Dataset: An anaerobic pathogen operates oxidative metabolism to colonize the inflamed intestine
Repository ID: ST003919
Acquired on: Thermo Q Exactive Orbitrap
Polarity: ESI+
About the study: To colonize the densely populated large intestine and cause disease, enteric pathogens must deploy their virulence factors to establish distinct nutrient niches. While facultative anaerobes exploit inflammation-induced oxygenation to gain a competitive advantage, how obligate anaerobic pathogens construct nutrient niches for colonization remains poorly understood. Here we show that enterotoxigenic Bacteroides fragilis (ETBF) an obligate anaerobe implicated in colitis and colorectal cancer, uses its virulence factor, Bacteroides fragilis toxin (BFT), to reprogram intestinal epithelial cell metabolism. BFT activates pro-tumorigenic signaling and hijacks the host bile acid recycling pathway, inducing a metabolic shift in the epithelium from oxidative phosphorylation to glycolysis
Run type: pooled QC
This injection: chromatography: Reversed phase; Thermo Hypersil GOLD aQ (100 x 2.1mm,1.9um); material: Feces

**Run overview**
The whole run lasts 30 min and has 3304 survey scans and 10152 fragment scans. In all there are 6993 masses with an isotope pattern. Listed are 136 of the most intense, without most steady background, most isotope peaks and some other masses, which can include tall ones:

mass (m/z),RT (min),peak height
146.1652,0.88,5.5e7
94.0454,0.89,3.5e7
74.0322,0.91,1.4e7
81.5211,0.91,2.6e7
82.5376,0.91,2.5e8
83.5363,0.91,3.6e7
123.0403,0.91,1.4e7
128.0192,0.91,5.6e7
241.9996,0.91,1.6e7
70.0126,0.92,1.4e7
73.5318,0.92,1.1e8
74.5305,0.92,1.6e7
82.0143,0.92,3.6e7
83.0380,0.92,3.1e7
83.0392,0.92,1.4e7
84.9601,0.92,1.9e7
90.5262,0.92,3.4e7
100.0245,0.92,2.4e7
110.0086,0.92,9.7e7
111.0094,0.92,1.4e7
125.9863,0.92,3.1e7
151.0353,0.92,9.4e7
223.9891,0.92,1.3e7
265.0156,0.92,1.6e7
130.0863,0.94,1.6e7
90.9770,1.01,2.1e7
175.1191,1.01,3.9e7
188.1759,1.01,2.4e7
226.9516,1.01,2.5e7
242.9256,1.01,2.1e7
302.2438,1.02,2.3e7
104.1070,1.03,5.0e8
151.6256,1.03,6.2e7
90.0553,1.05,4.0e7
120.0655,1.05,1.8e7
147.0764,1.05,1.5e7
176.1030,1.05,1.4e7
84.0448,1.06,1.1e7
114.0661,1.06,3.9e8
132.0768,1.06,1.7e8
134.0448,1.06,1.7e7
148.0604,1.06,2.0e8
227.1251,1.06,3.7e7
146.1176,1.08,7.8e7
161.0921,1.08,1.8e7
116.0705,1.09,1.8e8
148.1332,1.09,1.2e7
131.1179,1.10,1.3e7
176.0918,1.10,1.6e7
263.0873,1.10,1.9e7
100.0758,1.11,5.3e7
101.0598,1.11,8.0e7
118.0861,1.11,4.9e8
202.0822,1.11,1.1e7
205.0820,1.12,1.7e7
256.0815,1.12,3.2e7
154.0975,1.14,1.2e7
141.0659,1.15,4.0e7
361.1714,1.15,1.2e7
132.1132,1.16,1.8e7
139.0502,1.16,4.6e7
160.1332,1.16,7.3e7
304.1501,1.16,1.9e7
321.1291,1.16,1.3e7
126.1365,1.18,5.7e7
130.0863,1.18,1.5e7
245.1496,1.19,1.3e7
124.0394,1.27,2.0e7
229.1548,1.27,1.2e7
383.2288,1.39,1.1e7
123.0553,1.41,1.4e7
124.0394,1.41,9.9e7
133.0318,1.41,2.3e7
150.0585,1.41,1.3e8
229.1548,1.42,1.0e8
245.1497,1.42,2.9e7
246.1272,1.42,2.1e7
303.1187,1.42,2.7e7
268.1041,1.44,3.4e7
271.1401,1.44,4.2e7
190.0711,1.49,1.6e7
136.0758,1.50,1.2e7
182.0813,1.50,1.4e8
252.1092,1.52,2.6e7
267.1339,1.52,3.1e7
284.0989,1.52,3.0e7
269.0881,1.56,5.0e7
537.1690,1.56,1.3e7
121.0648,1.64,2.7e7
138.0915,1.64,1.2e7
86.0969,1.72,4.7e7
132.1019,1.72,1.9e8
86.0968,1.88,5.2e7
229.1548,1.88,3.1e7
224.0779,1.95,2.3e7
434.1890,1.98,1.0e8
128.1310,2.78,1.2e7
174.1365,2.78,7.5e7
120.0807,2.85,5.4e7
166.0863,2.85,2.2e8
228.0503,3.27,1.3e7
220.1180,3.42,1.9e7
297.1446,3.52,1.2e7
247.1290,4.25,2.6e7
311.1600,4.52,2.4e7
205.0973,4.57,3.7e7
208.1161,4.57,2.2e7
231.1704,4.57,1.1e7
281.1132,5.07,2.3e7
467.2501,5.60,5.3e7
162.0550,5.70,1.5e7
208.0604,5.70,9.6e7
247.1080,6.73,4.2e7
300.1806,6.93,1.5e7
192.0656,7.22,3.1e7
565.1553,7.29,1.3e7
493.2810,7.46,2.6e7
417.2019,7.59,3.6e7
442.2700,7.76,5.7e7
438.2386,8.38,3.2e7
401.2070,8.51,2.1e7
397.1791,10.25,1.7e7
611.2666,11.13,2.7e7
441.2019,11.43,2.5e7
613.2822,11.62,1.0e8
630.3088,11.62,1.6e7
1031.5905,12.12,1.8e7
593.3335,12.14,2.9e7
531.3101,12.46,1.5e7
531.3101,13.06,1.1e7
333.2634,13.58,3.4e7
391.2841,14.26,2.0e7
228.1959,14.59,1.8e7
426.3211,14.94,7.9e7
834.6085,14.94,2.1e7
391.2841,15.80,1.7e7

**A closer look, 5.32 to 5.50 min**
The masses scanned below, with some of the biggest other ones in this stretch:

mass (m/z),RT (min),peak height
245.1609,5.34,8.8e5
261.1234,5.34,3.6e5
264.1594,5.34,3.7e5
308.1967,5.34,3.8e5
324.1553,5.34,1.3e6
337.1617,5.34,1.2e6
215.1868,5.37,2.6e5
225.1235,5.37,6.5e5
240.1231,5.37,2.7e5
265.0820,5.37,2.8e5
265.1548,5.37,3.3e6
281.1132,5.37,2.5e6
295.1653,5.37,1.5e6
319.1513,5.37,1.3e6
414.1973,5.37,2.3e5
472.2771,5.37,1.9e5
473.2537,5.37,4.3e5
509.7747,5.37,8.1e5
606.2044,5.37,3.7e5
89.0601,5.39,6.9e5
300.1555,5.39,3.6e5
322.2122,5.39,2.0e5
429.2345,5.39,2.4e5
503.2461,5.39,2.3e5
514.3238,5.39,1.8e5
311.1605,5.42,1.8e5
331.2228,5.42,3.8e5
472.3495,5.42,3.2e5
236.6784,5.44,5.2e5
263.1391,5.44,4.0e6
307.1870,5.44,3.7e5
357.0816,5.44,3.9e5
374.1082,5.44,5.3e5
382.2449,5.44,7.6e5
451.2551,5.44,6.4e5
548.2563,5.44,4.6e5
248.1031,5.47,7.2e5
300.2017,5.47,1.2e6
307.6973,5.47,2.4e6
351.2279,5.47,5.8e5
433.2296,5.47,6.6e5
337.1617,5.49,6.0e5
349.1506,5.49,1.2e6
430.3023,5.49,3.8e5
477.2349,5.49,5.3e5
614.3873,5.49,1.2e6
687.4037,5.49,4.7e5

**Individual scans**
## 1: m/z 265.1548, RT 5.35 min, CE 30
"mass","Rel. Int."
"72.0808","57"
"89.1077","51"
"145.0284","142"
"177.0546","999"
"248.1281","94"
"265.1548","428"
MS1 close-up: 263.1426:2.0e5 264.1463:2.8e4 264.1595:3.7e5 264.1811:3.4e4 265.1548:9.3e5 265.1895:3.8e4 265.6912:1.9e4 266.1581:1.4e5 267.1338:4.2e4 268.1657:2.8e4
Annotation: [M+H]+, C14H20N2O3, COc1cc(C=CC(=O)NCCCCN)ccc1O, Feruloylputrescine [level 2] Regioisomers cannot be ruled out by MS2. Compound class: Cinnamic acids and derivatives.
Peaks:
  m/z 72.0808 C4H10N+
  m/z 89.1077 C4H13N2+
  m/z 145.0284 C9H5O2+
  m/z 177.0546 C10H9O3+ feruloyl acylium
  m/z 248.1281 C14H18NO3+ (loss of NH3)
  m/z 265.1548 C14H21N2O3+ precursor

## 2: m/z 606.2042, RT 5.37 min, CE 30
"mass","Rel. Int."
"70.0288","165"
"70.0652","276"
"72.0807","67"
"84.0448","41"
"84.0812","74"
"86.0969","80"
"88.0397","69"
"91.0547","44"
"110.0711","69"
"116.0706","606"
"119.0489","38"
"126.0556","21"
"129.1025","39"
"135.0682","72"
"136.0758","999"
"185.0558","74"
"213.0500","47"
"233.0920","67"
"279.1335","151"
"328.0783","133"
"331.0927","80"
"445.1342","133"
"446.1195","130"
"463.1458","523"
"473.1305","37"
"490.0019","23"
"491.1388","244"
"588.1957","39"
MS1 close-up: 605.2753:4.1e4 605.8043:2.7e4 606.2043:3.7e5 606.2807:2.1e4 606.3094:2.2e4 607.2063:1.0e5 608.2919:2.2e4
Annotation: Best ion formula, uncertain: C26H32N5O12+. This ion alone may not settle the call.
Peaks:
  m/z 70.0288 C3H4NO+
  m/z 70.0652 C4H8N+
  m/z 72.0807 C4H10N+
  m/z 84.0448 C4H6NO+
  m/z 84.0812 C5H10N+
  m/z 86.0969 C5H12N+
  m/z 88.0397 C3H6NO2+
  m/z 91.0547 C7H7+
  m/z 110.0711 C5H8N3+
  m/z 116.0706 C5H10NO2+
  m/z 136.0758 C8H10NO+
  m/z 185.0558 C7H9N2O4+
  m/z 213.0500 C8H9N2O5+
  m/z 233.0920 C12H13N2O3+
  m/z 279.1335 C14H19N2O4+
  m/z 328.0783 C12H14N3O8+
  m/z 331.0927 C16H15N2O6+
  m/z 445.1342 C19H25O12+
  m/z 446.1195 C20H20N3O9+
  m/z 463.1458 C20H23N4O9+

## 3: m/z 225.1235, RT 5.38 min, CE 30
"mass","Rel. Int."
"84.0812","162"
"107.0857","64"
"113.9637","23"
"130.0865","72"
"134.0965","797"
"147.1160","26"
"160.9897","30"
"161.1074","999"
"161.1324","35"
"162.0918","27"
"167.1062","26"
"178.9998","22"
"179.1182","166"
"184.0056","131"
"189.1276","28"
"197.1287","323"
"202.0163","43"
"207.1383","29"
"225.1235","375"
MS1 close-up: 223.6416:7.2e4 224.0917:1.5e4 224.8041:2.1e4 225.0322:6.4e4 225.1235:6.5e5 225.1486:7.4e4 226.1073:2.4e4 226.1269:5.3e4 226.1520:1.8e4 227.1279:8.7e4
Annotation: Ion formula C11H17N2O3+; adduct and structure open. Class: Carboxylic acids and derivatives.
Peaks:
  m/z 84.0812 C5H10N+
  m/z 107.0857 C8H11+
  m/z 130.0865 C6H12NO2+ (loss of C5H5NO)
  m/z 134.0965 C9H12N+ (loss of C2H5NO3)
  m/z 161.1074 C10H13N2+ (loss of CH2O2 + H2O)
  m/z 179.1182 C10H15N2O+ (loss of CH2O2)
  m/z 197.1287 C10H17N2O2+ (loss of CO)
  m/z 225.1235 C11H17N2O3+ precursor

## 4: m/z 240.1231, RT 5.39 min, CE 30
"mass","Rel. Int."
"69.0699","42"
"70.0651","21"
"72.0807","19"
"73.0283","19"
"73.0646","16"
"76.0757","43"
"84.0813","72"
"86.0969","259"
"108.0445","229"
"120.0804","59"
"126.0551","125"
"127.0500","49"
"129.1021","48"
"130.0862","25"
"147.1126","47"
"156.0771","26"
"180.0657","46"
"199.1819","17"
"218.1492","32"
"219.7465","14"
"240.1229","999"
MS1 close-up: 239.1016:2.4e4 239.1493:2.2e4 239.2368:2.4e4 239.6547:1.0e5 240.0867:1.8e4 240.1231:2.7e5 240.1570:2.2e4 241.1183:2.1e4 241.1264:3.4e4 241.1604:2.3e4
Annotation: Best ion formula, uncertain: C12H18NO4+.
Peaks:
  m/z 69.0699 C5H9+
  m/z 70.0651 C4H8N+
  m/z 72.0807 C4H10N+
  m/z 73.0283 C3H5O2+
  m/z 73.0646 C4H9O+
  m/z 76.0757 C3H10NO+
  m/z 84.0813 C5H10N+
  m/z 86.0969 C5H12N+
  m/z 108.0445 C6H6NO+
  m/z 120.0804 C8H10N+
  m/z 126.0551 C6H8NO2+
  m/z 130.0862 C6H12NO2+
  m/z 180.0657 C9H10NO3+ (loss of C3H8O)
  m/z 240.1229 C12H18NO4+ precursor

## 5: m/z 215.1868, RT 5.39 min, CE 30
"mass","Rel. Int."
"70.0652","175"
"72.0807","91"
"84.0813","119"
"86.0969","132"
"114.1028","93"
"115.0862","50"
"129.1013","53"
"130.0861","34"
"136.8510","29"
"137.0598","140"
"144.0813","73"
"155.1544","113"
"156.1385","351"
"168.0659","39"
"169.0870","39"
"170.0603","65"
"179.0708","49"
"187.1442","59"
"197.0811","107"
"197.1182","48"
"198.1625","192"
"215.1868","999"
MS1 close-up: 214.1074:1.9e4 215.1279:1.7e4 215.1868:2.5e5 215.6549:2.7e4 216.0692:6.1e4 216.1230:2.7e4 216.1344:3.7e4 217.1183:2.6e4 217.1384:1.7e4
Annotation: Ion C10H23N4O+, likely [M+H]+ of C10H22N4O; structure open.
Peaks:
  m/z 70.0652 C4H8N+
  m/z 72.0807 C4H10N+
  m/z 84.0813 C5H10N+
  m/z 86.0969 C5H12N+
  m/z 114.1028 C5H12N3+
  m/z 115.0862 C5H11N2O+
  m/z 155.1544 C9H19N2+ (loss of CH4N2O)
  m/z 156.1385 C9H18NO+ (loss of CH5N3)
  m/z 215.1868 C10H23N4O+ precursor
Ranked candidates for C10H22N4O [M+H]+:
  CC(C)CC(=O)NCCCCNC(=N)N (in silico): 0.08
  N-[4-(diaminomethylideneamino)butyl]pentanamide, CCCCC(=O)NCCCCNC(=N)N (in silico): 0.03
  something else: 0.89

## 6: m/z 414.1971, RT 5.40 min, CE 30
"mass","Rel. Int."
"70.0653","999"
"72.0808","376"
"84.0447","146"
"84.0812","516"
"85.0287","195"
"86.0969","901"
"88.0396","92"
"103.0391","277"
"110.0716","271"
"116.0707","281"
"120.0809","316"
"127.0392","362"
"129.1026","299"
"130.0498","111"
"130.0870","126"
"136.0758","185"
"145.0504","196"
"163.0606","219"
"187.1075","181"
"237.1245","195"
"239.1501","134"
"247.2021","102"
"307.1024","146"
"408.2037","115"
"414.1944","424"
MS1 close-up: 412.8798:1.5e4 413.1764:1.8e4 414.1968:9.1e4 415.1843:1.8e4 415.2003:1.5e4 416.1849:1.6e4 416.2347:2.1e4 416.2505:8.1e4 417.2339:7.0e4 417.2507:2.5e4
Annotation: Small ions: 163.0606 C6H11O5+, 136.0758 C8H10NO+, 130.0498 C5H8NO3+, 129.1026 C6H13N2O+, 127.0392 C6H7O3+, 120.0809 C8H10N+, 116.0707 C5H10NO2+, 110.0716 C5H8N3+, 103.0391 C4H7O3+, 88.0396 C3H6NO2+, 86.0969 C5H12N+, 85.0287 C4H5O2+, 84.0812 C5H10N+, 84.0447 C4H6NO+, 72.0808 C4H10N+, 70.0653 C4H8N+. No confident formula. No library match.

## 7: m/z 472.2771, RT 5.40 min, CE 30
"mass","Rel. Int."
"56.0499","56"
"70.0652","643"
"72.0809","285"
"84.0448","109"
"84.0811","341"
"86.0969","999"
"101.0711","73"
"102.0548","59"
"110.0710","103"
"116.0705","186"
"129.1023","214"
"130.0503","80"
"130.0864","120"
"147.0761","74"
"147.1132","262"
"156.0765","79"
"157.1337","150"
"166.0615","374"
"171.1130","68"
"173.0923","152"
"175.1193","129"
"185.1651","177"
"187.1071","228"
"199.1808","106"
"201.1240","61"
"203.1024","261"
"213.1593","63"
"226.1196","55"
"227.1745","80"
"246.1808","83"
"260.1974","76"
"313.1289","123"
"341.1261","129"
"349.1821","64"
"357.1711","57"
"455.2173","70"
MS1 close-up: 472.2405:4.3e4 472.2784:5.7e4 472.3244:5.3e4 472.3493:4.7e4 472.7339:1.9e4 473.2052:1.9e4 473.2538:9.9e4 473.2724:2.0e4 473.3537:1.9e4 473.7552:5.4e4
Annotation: Ion C21H38N5O7+, likely [M+H]+ of C21H37N5O7; structure open. Class: Polypeptides. A better scan would help confirm this. The spectrum may be mixed.
Peaks:
  m/z 56.0499 C3H6N+
  m/z 70.0652 C4H8N+
  m/z 72.0809 C4H10N+
  m/z 84.0448 C4H6NO+
  m/z 84.0811 C5H10N+
  m/z 86.0969 C5H12N+
  m/z 101.0711 C4H9N2O+
  m/z 102.0548 C4H8NO2+
  m/z 110.0710 C5H8N3+
  m/z 116.0705 C5H10NO2+
  m/z 129.1023 C6H13N2O+
  m/z 130.0503 C5H8NO3+
  m/z 130.0864 C6H12NO2+
  m/z 147.0761 C5H11N2O3+
  m/z 147.1132 C6H15N2O2+
  m/z 156.0765 C6H10N3O2+
  m/z 157.1337 C8H17N2O+
  m/z 166.0615 C7H8N3O2+
  m/z 171.1130 C8H15N2O2+
  m/z 173.0923 C7H13N2O3+
  m/z 175.1193 C6H15N4O2+
  m/z 185.1651 C10H21N2O+
  m/z 187.1071 C8H15N2O3+
  m/z 199.1808 C11H23N2O+
  m/z 201.1240 C9H17N2O3+
  m/z 203.1024 C8H15N2O4+
  m/z 213.1593 C11H21N2O2+
  m/z 226.1196 C10H16N3O3+
  m/z 246.1808 C11H24N3O3+
  m/z 260.1974 C12H26N3O3+
  m/z 313.1289 C15H21O7+

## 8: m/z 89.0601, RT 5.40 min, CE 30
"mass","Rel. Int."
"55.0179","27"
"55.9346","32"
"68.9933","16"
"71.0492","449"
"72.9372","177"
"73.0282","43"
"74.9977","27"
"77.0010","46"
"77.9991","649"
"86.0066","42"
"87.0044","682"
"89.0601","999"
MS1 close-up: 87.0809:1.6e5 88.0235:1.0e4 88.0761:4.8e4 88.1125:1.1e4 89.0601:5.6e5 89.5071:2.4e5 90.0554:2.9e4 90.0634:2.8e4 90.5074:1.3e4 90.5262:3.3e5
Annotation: Precursor loses H2O to 71.0492. Small ions: 73.0282 C3H5O2+, 71.0492 C4H7O+. No confident formula. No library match.

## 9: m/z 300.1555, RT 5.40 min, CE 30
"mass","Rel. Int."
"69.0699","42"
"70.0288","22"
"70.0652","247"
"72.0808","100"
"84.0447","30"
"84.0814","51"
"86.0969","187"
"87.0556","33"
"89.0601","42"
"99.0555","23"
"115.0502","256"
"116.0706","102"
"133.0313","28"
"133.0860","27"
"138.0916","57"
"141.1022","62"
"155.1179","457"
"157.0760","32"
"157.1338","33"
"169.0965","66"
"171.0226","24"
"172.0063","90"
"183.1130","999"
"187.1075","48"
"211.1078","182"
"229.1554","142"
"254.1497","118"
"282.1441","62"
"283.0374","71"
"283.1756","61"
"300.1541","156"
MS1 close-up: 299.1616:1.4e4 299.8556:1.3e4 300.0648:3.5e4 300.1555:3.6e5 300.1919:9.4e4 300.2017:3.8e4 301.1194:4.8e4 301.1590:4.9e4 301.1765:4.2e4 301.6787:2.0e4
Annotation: Ion formula C13H22N3O5+; adduct and structure open.
Peaks:
  m/z 69.0699 C5H9+
  m/z 70.0652 C4H8N+
  m/z 72.0808 C4H10N+
  m/z 84.0814 C5H10N+
  m/z 86.0969 C5H12N+
  m/z 89.0601 C4H9O2+
  m/z 115.0502 C4H7N2O2+
  m/z 116.0706 C5H10NO2+
  m/z 138.0916 C8H12NO+
  m/z 141.1022 C7H13N2O+
  m/z 155.1179 C8H15N2O+
  m/z 169.0965 C8H13N2O2+
  m/z 183.1130 C9H15N2O2+
  m/z 187.1075 C8H15N2O3+
  m/z 211.1078 C10H15N2O3+ (loss of C3H7NO2)
  m/z 229.1554 C11H21N2O3+ (loss of C2HNO2)
  m/z 254.1497 C12H20N3O3+ (loss of CH2O2)
  m/z 300.1541 C13H22N3O5+ precursor

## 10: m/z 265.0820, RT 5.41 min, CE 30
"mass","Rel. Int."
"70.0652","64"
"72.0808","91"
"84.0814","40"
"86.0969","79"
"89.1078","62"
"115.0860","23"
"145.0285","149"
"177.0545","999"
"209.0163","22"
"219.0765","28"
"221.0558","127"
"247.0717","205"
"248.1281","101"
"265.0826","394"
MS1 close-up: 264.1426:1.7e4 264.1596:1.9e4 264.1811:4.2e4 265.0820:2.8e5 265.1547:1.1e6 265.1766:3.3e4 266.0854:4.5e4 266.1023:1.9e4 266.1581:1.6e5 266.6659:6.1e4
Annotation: Ion formula C12H13N2O5+; adduct and structure open.
Peaks:
  m/z 70.0652 C4H8N+
  m/z 145.0285 C9H5O2+
  m/z 177.0545 C10H9O3+ (loss of C2H4N2O2)
  m/z 221.0558 C10H9N2O4+ (loss of C2H4O)
  m/z 247.0717 C12H11N2O4+ (loss of H2O)
  m/z 265.0826 C12H13N2O5+ precursor

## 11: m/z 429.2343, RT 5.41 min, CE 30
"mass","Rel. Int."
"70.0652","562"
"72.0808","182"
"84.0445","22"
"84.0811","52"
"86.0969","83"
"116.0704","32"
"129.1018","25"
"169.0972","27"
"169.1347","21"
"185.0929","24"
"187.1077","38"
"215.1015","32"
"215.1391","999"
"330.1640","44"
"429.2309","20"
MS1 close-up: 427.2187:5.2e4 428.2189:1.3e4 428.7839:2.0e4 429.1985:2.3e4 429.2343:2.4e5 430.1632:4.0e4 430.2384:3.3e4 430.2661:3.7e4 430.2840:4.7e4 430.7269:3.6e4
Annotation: Ion C19H33N4O7+, likely [M+H]+ of C19H32N4O7; structure open. Class: Polypeptides.
Peaks:
  m/z 70.0652 C4H8N+
  m/z 72.0808 C4H10N+
  m/z 84.0811 C5H10N+
  m/z 86.0969 C5H12N+
  m/z 215.1391 C10H19N2O3+
  m/z 429.2309 C19H33N4O7+ precursor
Ranked candidates for C19H32N4O7 [M+H]+:
  CC(C)C(N)C(=O)NC(CC(=O)O)C(=O)N1CCCC1C(=O)NC(C(=O)O)C(C)C (in silico): 0.22
  something else: 0.78

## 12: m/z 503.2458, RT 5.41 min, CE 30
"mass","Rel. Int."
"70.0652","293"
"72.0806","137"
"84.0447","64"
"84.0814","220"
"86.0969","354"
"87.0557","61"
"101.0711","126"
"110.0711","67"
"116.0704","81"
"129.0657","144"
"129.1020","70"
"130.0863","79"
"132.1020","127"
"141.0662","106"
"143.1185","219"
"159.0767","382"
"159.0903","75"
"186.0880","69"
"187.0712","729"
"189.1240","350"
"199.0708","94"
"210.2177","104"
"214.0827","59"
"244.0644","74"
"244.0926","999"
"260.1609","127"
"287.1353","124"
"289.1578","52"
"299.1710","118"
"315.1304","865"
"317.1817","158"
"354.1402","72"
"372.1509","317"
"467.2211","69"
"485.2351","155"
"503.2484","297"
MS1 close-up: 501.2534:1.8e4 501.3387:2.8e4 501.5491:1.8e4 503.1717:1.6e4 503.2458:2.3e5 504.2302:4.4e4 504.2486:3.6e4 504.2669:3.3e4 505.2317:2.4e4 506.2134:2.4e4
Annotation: Ion C20H35N6O9+, likely [M+H]+ of C20H34N6O9; structure open.
Peaks:
  m/z 70.0652 C4H8N+
  m/z 72.0806 C4H10N+
  m/z 84.0447 C4H6NO+
  m/z 84.0814 C5H10N+
  m/z 86.0969 C5H12N+
  m/z 87.0557 C3H7N2O+
  m/z 101.0711 C4H9N2O+
  m/z 110.0711 C5H8N3+
  m/z 116.0704 C5H10NO2+
  m/z 129.0657 C5H9N2O2+
  m/z 129.1020 C6H13N2O+
  m/z 130.0863 C6H12NO2+
  m/z 132.1020 C6H14NO2+
  m/z 141.0662 C6H9N2O2+
  m/z 143.1185 C7H15N2O+
  m/z 159.0767 C6H11N2O3+
  m/z 186.0880 C7H12N3O3+
  m/z 187.0712 C7H11N2O4+
  m/z 189.1240 C8H17N2O3+
  m/z 199.0708 C8H11N2O4+
  m/z 214.0827 C8H12N3O4+
  m/z 244.0926 C9H14N3O5+
  m/z 260.1609 C11H22N3O4+
  m/z 287.1353 C11H19N4O5+
  m/z 315.1304 C12H19N4O6+
  m/z 317.1817 C13H25N4O5+
  m/z 354.1402 C14H20N5O6+
  m/z 372.1509 C14H22N5O7+
  m/z 485.2351 C20H33N6O8+ (loss of H2O)
  m/z 503.2484 C20H35N6O9+ precursor

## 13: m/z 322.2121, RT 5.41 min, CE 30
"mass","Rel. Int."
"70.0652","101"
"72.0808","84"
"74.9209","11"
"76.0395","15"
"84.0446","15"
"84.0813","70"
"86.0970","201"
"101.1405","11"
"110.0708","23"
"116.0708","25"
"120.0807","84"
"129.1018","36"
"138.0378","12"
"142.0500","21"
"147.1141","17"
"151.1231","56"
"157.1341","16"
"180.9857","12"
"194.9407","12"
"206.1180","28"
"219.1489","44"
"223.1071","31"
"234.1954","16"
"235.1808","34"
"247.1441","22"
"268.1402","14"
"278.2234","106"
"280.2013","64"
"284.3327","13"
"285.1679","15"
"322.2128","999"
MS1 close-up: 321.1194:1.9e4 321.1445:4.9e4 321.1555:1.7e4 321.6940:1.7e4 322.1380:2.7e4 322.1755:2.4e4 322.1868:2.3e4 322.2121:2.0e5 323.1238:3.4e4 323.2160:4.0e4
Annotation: Ion formula C17H28N3O3+; adduct and structure open.
Peaks:
  m/z 70.0652 C4H8N+
  m/z 72.0808 C4H10N+
  m/z 76.0395 C2H6NO2+
  m/z 84.0446 C4H6NO+
  m/z 84.0813 C5H10N+
  m/z 86.0970 C5H12N+
  m/z 110.0708 C5H8N3+
  m/z 116.0708 C5H10NO2+
  m/z 120.0807 C8H10N+
  m/z 129.1018 C6H13N2O+
  m/z 142.0500 C6H8NO3+
  m/z 151.1231 C9H15N2+
  m/z 157.1341 C8H17N2O+
  m/z 206.1180 C12H16NO2+
  m/z 219.1489 C13H19N2O+
  m/z 223.1071 C11H15N2O3+ (loss of C6H13N)
  m/z 235.1808 C14H23N2O+ (loss of C3H5NO2)
  m/z 247.1441 C14H19N2O2+ (loss of C3H9NO)
  m/z 278.2234 C16H28N3O+ (loss of CO2)
  m/z 280.2013 C15H26N3O2+ (loss of C2H2O)
  m/z 322.2128 C17H28N3O3+ precursor

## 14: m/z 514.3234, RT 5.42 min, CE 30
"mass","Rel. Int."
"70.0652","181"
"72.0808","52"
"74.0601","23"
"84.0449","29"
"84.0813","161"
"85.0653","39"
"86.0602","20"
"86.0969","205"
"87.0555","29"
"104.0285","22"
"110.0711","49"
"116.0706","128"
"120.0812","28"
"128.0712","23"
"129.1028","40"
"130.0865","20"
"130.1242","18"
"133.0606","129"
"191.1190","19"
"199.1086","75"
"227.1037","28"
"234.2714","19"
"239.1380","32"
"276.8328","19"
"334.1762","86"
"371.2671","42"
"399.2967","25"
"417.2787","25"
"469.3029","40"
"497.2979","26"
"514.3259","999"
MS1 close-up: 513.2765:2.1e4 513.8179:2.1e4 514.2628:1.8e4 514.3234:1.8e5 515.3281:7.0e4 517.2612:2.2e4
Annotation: Precursor loses NH3 to 497.2979, CH3NO to 469.3029. Small ions: 130.0865 C6H12NO2+, 129.1028 C6H13N2O+, 128.0712 C6H10NO2+, 120.0812 C8H10N+, 116.0706 C5H10NO2+, 110.0711 C5H8N3+, 87.0555 C3H7N2O+, 86.0969 C5H12N+, 86.0602 C4H8NO+, 85.0653 C5H9O+, 84.0813 C5H10N+, 84.0449 C4H6NO+, 74.0601 C3H8NO+, 72.0808 C4H10N+, 70.0652 C4H8N+. No confident formula. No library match.

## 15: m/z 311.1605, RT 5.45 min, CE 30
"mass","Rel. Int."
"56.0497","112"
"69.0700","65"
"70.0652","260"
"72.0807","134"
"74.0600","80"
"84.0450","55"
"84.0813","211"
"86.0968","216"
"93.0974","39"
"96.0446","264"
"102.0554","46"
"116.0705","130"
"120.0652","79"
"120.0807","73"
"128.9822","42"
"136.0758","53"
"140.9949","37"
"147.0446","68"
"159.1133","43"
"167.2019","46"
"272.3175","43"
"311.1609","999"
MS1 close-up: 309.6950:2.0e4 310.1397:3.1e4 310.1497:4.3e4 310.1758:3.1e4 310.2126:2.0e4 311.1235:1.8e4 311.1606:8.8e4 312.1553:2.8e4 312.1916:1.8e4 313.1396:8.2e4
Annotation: Formula candidates: C15H23N2O5+, score 0.59. The first would be C15H22N2O5 as [M+H]+. If C15H23N2O5+: peaks explained: 159.1133 C7H15N2O2+, 147.0446 C9H7O2+, 136.0758 C8H10NO+, 128.9822 C4HO5+, 120.0807 C8H10N+, 120.0652 C4H10NO3+, 116.0705 C5H10NO2+, 102.0554 C4H8NO2+, 96.0446 C5H6NO+, 86.0968 C5H12N+, 84.0813 C5H10N+, 84.0450 C4H6NO+, 74.0600 C3H8NO+, 72.0807 C4H10N+, 70.0652 C4H8N+, 69.0700 C5H9+, 56.0497 C3H6N+. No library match.

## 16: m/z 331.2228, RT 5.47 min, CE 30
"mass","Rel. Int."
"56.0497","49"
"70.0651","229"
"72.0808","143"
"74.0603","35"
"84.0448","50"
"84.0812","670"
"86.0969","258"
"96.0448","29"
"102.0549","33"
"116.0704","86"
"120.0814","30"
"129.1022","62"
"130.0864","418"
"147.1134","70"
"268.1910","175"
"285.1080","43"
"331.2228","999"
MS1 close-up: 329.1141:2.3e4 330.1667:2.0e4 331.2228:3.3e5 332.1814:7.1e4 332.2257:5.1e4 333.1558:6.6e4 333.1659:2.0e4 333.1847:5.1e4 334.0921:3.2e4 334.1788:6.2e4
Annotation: Ion C16H31N2O5+, likely [M+H]+ of C16H30N2O5; structure open. Class: Carboxylic acids and derivatives.
Peaks:
  m/z 56.0497 C3H6N+
  m/z 70.0651 C4H8N+
  m/z 72.0808 C4H10N+
  m/z 74.0603 C3H8NO+
  m/z 84.0448 C4H6NO+
  m/z 84.0812 C5H10N+
  m/z 86.0969 C5H12N+
  m/z 96.0448 C5H6NO+
  m/z 102.0549 C4H8NO2+
  m/z 116.0704 C5H10NO2+
  m/z 120.0814 C8H10N+
  m/z 129.1022 C6H13N2O+
  m/z 130.0864 C6H12NO2+
  m/z 147.1134 C6H15N2O2+
  m/z 268.1910 C15H26NO3+ (loss of CH5NO2)
  m/z 331.2228 C16H31N2O5+ precursor
Ranked candidates for C16H30N2O5 [M+H]+:
  NC(CCCCNC(=O)CCCCCCCCC(=O)O)C(=O)O (in silico): 0.12
  NCCCCC(NC(=O)CCCCCCCCC(=O)O)C(=O)O (in silico): 0.07
  something else: 0.81

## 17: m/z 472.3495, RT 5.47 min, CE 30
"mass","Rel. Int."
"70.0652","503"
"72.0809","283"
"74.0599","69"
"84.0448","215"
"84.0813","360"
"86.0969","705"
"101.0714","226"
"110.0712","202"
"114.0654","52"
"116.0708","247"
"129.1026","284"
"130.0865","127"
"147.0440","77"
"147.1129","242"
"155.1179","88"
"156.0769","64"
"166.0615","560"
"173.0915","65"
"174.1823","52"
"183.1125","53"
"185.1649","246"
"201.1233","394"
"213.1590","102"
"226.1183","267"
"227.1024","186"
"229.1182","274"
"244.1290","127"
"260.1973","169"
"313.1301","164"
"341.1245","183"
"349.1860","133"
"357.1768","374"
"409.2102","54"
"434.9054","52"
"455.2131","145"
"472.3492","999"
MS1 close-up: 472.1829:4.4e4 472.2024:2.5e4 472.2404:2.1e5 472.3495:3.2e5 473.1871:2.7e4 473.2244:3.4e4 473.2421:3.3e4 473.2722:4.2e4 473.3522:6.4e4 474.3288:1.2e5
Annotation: Ion C23H46N5O5+, likely [M+H]+ of C23H45N5O5; structure open. Class: Polypeptides.
Peaks:
  m/z 70.0652 C4H8N+
  m/z 72.0809 C4H10N+
  m/z 74.0599 C3H8NO+
  m/z 84.0448 C4H6NO+
  m/z 84.0813 C5H10N+
  m/z 86.0969 C5H12N+
  m/z 101.0714 C4H9N2O+
  m/z 110.0712 C5H8N3+
  m/z 114.0654 C4H8N3O+
  m/z 116.0708 C5H10NO2+
  m/z 129.1026 C6H13N2O+
  m/z 130.0865 C6H12NO2+
  m/z 147.0440 C9H7O2+
  m/z 147.1129 C6H15N2O2+
  m/z 155.1179 C8H15N2O+
  m/z 156.0769 C6H10N3O2+
  m/z 166.0615 C7H8N3O2+
  m/z 173.0915 C7H13N2O3+
  m/z 183.1125 C9H15N2O2+
  m/z 185.1649 C10H21N2O+
  m/z 201.1233 C9H17N2O3+
  m/z 213.1590 C11H21N2O2+
  m/z 226.1183 C10H16N3O3+
  m/z 227.1024 C10H15N2O4+
  m/z 229.1182 C10H17N2O4+
  m/z 244.1290 C10H18N3O4+
  m/z 260.1973 C12H26N3O3+
  m/z 472.3492 C23H46N5O5+ precursor
Ranked candidates for C23H45N5O5 [M+H]+:
  CC(C)CC(N)C(=O)NC(CC(C)C)C(=O)NC(C(=O)NC(CCCCN)C(=O)O)C(C)C: 0.15
  something else: 0.85

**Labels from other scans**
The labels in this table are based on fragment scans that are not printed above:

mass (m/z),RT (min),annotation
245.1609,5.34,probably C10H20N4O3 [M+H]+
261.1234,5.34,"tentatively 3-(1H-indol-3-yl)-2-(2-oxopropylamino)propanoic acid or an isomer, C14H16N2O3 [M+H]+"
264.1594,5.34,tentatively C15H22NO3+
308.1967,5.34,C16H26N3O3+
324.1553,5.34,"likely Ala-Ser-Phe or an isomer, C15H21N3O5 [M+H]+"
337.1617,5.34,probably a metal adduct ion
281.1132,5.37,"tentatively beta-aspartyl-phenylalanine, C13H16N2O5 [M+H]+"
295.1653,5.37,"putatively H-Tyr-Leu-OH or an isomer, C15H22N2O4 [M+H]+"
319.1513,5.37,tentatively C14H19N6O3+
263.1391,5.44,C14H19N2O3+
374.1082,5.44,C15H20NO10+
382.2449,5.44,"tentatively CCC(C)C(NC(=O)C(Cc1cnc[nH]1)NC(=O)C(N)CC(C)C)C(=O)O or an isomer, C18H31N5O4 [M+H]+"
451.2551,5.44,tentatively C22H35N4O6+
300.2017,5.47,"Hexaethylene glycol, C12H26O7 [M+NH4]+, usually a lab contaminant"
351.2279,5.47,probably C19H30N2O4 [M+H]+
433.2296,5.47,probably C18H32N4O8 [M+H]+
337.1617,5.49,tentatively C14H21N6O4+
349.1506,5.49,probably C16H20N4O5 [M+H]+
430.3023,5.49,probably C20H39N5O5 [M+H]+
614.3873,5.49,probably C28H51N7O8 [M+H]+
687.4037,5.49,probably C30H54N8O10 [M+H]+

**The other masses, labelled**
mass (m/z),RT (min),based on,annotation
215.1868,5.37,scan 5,probably C10H22N4O [M+H]+
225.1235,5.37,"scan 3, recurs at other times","C11H17N2O3+ (perhaps background, or a peak's tail)"
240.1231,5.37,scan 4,tentatively C12H18NO4+
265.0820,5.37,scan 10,C12H13N2O5+
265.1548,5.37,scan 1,"putatively Feruloylputrescine, C14H20N2O3 [M+H]+"
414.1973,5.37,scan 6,unassigned
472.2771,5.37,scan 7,probably C21H37N5O7 [M+H]+ (the spectrum may be mixed)
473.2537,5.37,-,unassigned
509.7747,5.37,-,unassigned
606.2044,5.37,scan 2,tentatively C26H32N5O12+
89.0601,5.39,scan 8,unassigned
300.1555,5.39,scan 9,C13H22N3O5+
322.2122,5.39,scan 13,C17H28N3O3+
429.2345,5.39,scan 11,probably C19H32N4O7 [M+H]+
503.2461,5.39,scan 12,probably C20H34N6O9 [M+H]+
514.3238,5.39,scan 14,unassigned
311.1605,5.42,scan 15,unassigned
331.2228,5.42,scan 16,probably C16H30N2O5 [M+H]+
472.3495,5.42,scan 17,probably C23H45N5O5 [M+H]+
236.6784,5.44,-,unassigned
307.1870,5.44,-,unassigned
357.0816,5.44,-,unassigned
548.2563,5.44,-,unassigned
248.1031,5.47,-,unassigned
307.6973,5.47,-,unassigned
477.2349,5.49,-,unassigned